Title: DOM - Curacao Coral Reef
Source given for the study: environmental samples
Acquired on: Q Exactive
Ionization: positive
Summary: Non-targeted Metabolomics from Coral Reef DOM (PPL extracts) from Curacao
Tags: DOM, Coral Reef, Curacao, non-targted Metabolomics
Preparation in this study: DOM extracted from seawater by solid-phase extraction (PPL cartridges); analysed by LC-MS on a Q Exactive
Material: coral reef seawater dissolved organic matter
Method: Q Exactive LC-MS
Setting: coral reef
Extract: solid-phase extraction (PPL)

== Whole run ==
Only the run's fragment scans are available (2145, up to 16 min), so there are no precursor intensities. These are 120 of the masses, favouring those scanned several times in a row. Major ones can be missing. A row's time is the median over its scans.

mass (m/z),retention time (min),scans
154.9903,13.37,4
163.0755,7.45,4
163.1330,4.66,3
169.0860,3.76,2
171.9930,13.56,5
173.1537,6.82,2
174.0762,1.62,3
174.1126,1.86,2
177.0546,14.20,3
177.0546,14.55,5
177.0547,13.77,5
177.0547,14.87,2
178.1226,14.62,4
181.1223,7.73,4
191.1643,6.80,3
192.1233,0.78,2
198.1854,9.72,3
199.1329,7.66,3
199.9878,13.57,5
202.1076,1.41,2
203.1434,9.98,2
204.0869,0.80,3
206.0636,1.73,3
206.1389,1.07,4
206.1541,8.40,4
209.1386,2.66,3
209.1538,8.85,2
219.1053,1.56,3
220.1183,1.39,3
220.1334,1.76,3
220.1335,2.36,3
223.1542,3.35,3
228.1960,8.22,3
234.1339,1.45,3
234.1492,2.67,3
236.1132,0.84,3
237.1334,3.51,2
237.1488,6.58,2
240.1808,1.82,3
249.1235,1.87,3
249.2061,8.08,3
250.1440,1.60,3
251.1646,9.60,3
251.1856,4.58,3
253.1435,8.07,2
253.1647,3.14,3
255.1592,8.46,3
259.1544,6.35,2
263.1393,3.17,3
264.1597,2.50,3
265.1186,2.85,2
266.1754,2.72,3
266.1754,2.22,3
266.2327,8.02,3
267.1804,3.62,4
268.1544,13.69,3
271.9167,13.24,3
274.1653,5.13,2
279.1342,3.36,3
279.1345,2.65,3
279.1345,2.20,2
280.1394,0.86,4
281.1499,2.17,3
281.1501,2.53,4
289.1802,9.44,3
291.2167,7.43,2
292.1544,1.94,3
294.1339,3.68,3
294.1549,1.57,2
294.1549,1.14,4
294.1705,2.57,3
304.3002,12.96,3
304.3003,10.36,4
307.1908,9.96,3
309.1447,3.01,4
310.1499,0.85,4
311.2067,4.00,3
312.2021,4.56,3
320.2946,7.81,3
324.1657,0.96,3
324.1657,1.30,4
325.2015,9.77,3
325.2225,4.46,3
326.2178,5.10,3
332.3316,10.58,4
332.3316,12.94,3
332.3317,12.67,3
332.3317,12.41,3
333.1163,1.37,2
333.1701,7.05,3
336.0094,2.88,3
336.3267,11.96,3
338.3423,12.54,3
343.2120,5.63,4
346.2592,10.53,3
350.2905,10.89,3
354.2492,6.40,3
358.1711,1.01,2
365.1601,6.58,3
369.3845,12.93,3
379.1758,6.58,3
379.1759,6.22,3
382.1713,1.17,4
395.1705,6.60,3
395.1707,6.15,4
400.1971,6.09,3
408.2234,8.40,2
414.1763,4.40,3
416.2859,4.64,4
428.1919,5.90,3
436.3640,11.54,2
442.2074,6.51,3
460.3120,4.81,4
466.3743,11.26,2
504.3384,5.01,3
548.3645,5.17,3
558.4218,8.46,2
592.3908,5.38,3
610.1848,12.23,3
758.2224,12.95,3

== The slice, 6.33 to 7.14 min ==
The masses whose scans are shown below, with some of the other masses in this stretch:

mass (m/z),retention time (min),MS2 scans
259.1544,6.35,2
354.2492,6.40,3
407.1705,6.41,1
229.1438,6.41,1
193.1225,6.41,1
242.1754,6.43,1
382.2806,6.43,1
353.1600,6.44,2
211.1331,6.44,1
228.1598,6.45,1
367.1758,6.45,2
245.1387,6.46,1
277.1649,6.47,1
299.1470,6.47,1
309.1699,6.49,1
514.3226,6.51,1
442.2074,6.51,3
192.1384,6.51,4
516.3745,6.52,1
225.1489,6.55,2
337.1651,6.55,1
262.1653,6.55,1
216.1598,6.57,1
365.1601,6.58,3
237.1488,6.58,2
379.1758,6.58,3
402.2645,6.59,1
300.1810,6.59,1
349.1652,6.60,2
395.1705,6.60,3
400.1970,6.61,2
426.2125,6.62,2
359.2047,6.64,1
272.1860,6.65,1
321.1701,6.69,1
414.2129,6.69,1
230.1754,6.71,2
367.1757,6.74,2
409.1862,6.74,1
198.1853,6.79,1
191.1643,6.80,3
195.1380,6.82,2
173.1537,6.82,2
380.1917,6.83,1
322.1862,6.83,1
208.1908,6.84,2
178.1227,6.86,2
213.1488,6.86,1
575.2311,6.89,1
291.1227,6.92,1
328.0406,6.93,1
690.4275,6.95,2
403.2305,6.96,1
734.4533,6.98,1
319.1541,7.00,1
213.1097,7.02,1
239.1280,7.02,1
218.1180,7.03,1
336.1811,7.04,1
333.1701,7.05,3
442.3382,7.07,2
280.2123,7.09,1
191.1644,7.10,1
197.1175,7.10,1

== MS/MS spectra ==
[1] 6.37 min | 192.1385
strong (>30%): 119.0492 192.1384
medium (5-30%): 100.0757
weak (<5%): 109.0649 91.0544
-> Composition C12H18NO+; not identified further. Estimated probability 1.00. Likely class: Benzene and substituted derivatives.

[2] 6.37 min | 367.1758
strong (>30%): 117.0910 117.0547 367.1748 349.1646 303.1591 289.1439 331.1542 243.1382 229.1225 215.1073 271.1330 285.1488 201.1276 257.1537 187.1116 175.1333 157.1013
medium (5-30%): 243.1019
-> Likely formula C19H26O7 ([M+H]+, ion C19H27O7+). Estimated probability 0.94.

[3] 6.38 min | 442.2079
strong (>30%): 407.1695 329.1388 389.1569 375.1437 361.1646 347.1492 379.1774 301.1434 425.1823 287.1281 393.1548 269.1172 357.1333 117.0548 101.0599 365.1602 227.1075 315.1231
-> Likely formula C21H28O9 ([M+NH4]+, ion C21H32NO9+). Estimated probability 0.94.

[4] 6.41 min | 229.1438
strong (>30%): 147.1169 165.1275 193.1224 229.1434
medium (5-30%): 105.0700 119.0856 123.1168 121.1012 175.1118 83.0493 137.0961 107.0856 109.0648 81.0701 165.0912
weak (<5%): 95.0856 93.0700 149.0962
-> A weak lead: FA 12:2;O2, C12H20O4, [M+H]+. Estimated probability 0.53.

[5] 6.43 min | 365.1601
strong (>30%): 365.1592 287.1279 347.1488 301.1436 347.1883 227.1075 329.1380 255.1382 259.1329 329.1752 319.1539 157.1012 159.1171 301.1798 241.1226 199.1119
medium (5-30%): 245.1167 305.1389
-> Composition C19H25O7+; not identified further. Estimated probability 1.00.

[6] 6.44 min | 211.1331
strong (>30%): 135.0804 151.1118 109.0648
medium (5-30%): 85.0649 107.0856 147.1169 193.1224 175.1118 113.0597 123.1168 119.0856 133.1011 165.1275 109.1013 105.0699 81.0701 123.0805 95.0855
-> Elutes with scan 4, and the two masses fit one molecule, C12H20O4, as [M+H]+ there and [M+H-H2O]+ here. The ion is then C12H19O3+.

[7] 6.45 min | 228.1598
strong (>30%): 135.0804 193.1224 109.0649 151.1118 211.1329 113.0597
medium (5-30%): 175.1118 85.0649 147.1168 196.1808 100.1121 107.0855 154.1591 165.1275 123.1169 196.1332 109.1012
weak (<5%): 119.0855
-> Composition C12H22NO3+; not identified further. Estimated probability 1.00.

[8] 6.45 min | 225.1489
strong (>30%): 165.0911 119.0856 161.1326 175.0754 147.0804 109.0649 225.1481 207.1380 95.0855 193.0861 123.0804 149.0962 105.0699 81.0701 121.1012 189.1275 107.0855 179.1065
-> Composition C13H21O3+; not identified further. Estimated probability 1.00.

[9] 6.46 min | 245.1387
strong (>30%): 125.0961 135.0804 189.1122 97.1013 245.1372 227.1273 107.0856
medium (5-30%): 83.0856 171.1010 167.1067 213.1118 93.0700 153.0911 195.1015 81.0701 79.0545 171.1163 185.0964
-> Peaks explained: 189.1122 C9H17O4+, 135.0804 C9H11O+, 125.0961 C8H13O+, 97.1013 C7H13+. Composition C12H21O5+; not identified further. Estimated probability 0.99.

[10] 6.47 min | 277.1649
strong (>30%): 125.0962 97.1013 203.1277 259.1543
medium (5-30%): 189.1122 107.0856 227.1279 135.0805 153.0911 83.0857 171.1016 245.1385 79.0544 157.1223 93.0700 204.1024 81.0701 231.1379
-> Likely formula C13H24O6 ([M+H]+, ion C13H25O6+). Estimated probability 1.00.
Possible structures for C13H24O6 [M+H]+ (probability): 9-O-(2,3-dihydroxypropyl) 1-O-methyl nonanedioate, COC(=O)CCCCCCCC(=O)OCC(O)CO (in silico), p=0.07 | other, p=0.93

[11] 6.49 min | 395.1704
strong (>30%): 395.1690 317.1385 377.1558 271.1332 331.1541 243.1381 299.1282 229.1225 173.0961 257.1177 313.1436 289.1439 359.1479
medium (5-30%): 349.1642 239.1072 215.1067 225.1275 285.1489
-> Likely formula C20H26O8 ([M+H]+, ion C20H27O8+). Estimated probability 0.95.

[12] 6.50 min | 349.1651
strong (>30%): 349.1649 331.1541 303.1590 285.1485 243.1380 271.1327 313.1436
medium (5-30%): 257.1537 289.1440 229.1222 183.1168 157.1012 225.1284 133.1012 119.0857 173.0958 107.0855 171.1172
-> Composition C19H25O6+; not identified further. Estimated probability 1.00.

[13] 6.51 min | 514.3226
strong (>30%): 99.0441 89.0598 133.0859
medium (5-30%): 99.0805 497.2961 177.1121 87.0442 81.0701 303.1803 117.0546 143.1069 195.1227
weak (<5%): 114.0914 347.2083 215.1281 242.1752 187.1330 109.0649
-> Likely formula C23H44O11 ([M+NH4]+, ion C23H48NO11+). Estimated probability 0.95.

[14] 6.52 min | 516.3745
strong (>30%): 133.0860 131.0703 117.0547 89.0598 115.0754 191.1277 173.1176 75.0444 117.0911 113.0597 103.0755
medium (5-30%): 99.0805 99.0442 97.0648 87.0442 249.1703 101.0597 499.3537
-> Fragments: 133.0860 C6H13O3+, 131.0703 C6H11O3+. Likely formula C24H50O10 ([M+NH4]+, ion C24H54NO10+). Estimated probability 0.95. Likely class: Organooxygen compounds.

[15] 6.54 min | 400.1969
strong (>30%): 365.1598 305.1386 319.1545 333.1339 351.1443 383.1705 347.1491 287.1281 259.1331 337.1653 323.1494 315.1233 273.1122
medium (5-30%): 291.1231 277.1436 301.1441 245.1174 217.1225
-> Likely formula C19H26O8 ([M+NH4]+, ion C19H30NO8+). Estimated probability 0.96.

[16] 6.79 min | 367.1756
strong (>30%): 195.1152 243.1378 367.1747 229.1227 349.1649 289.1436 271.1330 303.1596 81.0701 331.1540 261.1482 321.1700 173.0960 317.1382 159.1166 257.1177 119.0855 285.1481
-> Peaks explained: 349.1649 C19H25O6+, 243.1378 C16H19O2+, 229.1227 C15H17O2+. Likely formula C19H26O7 ([M+H]+, ion C19H27O7+). Estimated probability 0.93.

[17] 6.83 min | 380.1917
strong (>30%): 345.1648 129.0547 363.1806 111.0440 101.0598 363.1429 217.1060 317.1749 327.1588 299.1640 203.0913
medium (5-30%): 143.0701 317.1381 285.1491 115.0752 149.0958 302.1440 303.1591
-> Composition C16H30NO9+; not identified further. A better scan would help confirm this.

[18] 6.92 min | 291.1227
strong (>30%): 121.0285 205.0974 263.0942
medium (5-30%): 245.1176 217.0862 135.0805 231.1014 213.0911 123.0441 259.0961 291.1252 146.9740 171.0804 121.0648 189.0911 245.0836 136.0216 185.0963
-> Likely formula C16H18O5 ([M+H]+, ion C16H19O5+). Estimated probability 0.82.

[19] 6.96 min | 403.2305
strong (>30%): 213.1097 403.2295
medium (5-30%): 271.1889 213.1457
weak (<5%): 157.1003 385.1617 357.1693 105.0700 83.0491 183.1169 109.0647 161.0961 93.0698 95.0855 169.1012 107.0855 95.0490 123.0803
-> Likely formula C9H18O4 ([2M+Na]+, ion C18H36NaO8+). Estimated probability 0.91. Likely class: Carboxylic acids and derivatives. This ion alone may not settle the call.

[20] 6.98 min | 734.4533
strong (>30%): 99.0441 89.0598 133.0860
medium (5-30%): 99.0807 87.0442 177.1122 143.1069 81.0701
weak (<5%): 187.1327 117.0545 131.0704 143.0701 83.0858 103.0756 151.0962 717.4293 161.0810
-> Likely formula C33H64O16 ([M+NH4]+, ion C33H68NO16+). Estimated probability 0.97.

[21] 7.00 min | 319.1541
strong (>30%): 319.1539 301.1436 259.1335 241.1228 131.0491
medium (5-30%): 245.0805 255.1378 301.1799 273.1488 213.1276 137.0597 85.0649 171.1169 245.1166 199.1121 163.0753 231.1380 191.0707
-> Composition C18H23O5+; not identified further. Estimated probability 1.00.

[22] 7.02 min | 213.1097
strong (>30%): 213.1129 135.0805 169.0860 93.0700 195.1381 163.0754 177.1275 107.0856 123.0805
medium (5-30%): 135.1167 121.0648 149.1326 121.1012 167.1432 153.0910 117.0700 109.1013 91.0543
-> Elutes with scan 19, and together they fit one molecule, C9H18O4, as [2M+Na]+ there and [M+Na]+ here. So this ion is probably C9H18NaO4+.

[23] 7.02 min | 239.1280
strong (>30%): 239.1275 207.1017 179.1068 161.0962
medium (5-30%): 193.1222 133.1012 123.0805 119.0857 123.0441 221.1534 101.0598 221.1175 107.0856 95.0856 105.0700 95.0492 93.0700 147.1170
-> Assigned ions: 207.1017 C12H15O3+, 193.1222 C12H17O2+, 179.1068 C11H15O2+, 161.0962 C11H13O+, 133.1012 C10H13+, 123.0805 C8H11O+. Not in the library, but it fragments like Methyl jasmonate (CCC=CCC1C(=O)CCC1CC(=O)OC) offset by +13.9793 = +O -H2. So [M+H]+ of C13H18O4. Treat the relationship as a lead only.

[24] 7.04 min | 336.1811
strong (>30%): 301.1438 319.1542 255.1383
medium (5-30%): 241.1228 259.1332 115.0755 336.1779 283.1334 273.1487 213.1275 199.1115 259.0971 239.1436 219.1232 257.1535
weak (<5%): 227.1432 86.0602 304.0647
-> Fragments: 319.1542 C18H23O5+, 301.1438 C18H21O4+, 255.1383 C17H19O2+, 241.1228 C16H17O2+. Likely formula C18H22O5 ([M+NH4]+, ion C18H26NO5+). Estimated probability 0.98.

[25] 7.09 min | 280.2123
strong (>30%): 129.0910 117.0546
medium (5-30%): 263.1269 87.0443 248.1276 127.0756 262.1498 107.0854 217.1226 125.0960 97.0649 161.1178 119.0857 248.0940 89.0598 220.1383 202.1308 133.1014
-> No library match. Ranked ion formulas (unconfirmed): C13H30NO5+ 0.30. By mass alone: 89.0598 C4H9O2+.

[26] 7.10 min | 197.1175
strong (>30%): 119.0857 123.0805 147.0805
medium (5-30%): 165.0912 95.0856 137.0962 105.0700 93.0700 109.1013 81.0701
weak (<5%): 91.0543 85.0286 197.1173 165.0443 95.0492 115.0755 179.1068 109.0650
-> Fragment formulas: 165.0912 C10H13O2+, 147.0805 C10H11O+, 137.0962 C9H13O+, 123.0805 C8H11O+, 119.0857 C9H11+, 95.0856 C7H11+. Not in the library, but it fragments like Methyl jasmonate (CCC=CCC1C(=O)CCC1CC(=O)OC) offset by -28.0313 = -C2H4. So [M+H]+ of C11H16O3. Treat the relationship as a lead only.

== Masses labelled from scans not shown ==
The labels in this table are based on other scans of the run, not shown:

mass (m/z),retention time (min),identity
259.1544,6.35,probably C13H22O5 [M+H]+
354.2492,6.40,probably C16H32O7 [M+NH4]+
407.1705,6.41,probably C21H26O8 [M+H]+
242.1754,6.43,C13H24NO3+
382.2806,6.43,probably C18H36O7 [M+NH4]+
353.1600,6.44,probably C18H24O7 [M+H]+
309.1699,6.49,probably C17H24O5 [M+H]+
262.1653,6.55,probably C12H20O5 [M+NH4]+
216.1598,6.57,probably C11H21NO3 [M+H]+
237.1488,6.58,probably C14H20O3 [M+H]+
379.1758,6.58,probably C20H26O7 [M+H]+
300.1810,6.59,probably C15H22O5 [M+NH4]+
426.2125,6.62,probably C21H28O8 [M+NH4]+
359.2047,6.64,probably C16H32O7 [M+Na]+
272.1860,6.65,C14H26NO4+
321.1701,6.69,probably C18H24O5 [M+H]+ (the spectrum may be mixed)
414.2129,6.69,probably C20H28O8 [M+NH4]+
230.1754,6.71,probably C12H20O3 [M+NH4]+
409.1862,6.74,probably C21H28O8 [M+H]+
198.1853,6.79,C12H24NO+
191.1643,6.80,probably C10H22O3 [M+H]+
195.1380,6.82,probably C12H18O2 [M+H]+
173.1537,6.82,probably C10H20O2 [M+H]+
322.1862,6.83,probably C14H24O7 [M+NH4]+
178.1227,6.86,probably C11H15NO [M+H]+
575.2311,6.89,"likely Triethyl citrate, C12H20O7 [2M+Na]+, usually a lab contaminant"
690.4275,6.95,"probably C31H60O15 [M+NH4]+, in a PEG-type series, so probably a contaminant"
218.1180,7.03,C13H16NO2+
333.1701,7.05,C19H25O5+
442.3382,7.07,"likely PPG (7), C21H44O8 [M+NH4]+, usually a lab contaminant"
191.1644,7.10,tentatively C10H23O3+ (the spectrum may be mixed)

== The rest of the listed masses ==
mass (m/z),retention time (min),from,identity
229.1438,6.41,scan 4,"tentatively FA 12:2;O2, C12H20O4 [M+H]+"
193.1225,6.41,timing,probably [M+H-2H2O]+ of the molecule that gives 229.1438 (tentatively FA 12:2;O2)
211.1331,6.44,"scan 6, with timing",probably [M+H-H2O]+ of the molecule that gives 229.1438 (tentatively FA 12:2;O2)
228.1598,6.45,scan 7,C12H22NO3+
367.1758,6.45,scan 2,probably C19H26O7 [M+H]+
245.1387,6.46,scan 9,C12H21O5+
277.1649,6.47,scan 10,probably C13H24O6 [M+H]+
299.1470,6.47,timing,probably [M+Na]+ of the molecule that gives 277.1649 (C13H24O6)
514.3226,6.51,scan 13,"probably C23H44O11 [M+NH4]+, in a PEG-type series, so probably a contaminant"
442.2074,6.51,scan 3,probably C21H28O9 [M+NH4]+
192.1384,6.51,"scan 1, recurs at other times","C12H18NO+ (perhaps background, or a peak's tail)"
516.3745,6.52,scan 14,probably C24H50O10 [M+NH4]+
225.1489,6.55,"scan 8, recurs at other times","C13H21O3+ (perhaps background, or a peak's tail)"
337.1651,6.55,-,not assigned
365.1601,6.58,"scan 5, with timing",probably [M+H-H2O]+ of the molecule that gives 400.1970 (C19H26O8)
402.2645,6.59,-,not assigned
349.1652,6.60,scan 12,C19H25O6+
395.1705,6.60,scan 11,probably C20H26O8 [M+H]+
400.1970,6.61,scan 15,probably C19H26O8 [M+NH4]+
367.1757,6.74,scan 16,probably C19H26O7 [M+H]+
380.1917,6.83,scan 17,probably C16H30NO9+
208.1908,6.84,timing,probably [M+NH4]+ of the molecule that gives 191.1643 (C10H22O3)
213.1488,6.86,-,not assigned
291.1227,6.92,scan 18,probably C16H18O5 [M+H]+
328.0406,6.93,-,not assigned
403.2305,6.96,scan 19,probably C9H18O4 [2M+Na]+
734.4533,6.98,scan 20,"probably C33H64O16 [M+NH4]+, in a PEG-type series, so probably a contaminant"
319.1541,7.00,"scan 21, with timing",probably [M+H]+ of the molecule that gives 336.1811 (C18H22O5)
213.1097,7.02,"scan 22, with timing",probably [M+Na]+ of the molecule that gives 403.2305 (C9H18O4)
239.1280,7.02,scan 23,probably C13H18O4 [M+H]+
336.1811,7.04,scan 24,probably C18H22O5 [M+NH4]+
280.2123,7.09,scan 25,not assigned
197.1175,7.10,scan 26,probably C11H16O3 [M+H]+

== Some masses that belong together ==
- At 6.41 min, 3 masses probably come from one molecule, tentatively FA 12:2;O2 (C12H20O4): 229.1438 [M+H]+, 211.1331 [M+H-H2O]+ and 193.1225 [M+H-2H2O]+.
- At 6.47 min, 2 masses probably come from one molecule, C13H24O6: 277.1649 [M+H]+ and 299.1470 [M+Na]+.
- At 6.61 min, 2 masses probably come from one molecule, C19H26O8: 400.1970 [M+NH4]+ and 365.1601 [M+H-H2O]+.
- At 6.80 min, 2 masses probably come from one molecule, C10H22O3: 191.1643 [M+H]+ and 208.1908 [M+NH4]+.
- At 6.96 min, 2 masses probably come from one molecule, C9H18O4: 403.2305 [2M+Na]+ and 213.1097 [M+Na]+.
- At 7.04 min, 2 masses probably come from one molecule, C18H22O5: 336.1811 [M+NH4]+ and 319.1541 [M+H]+.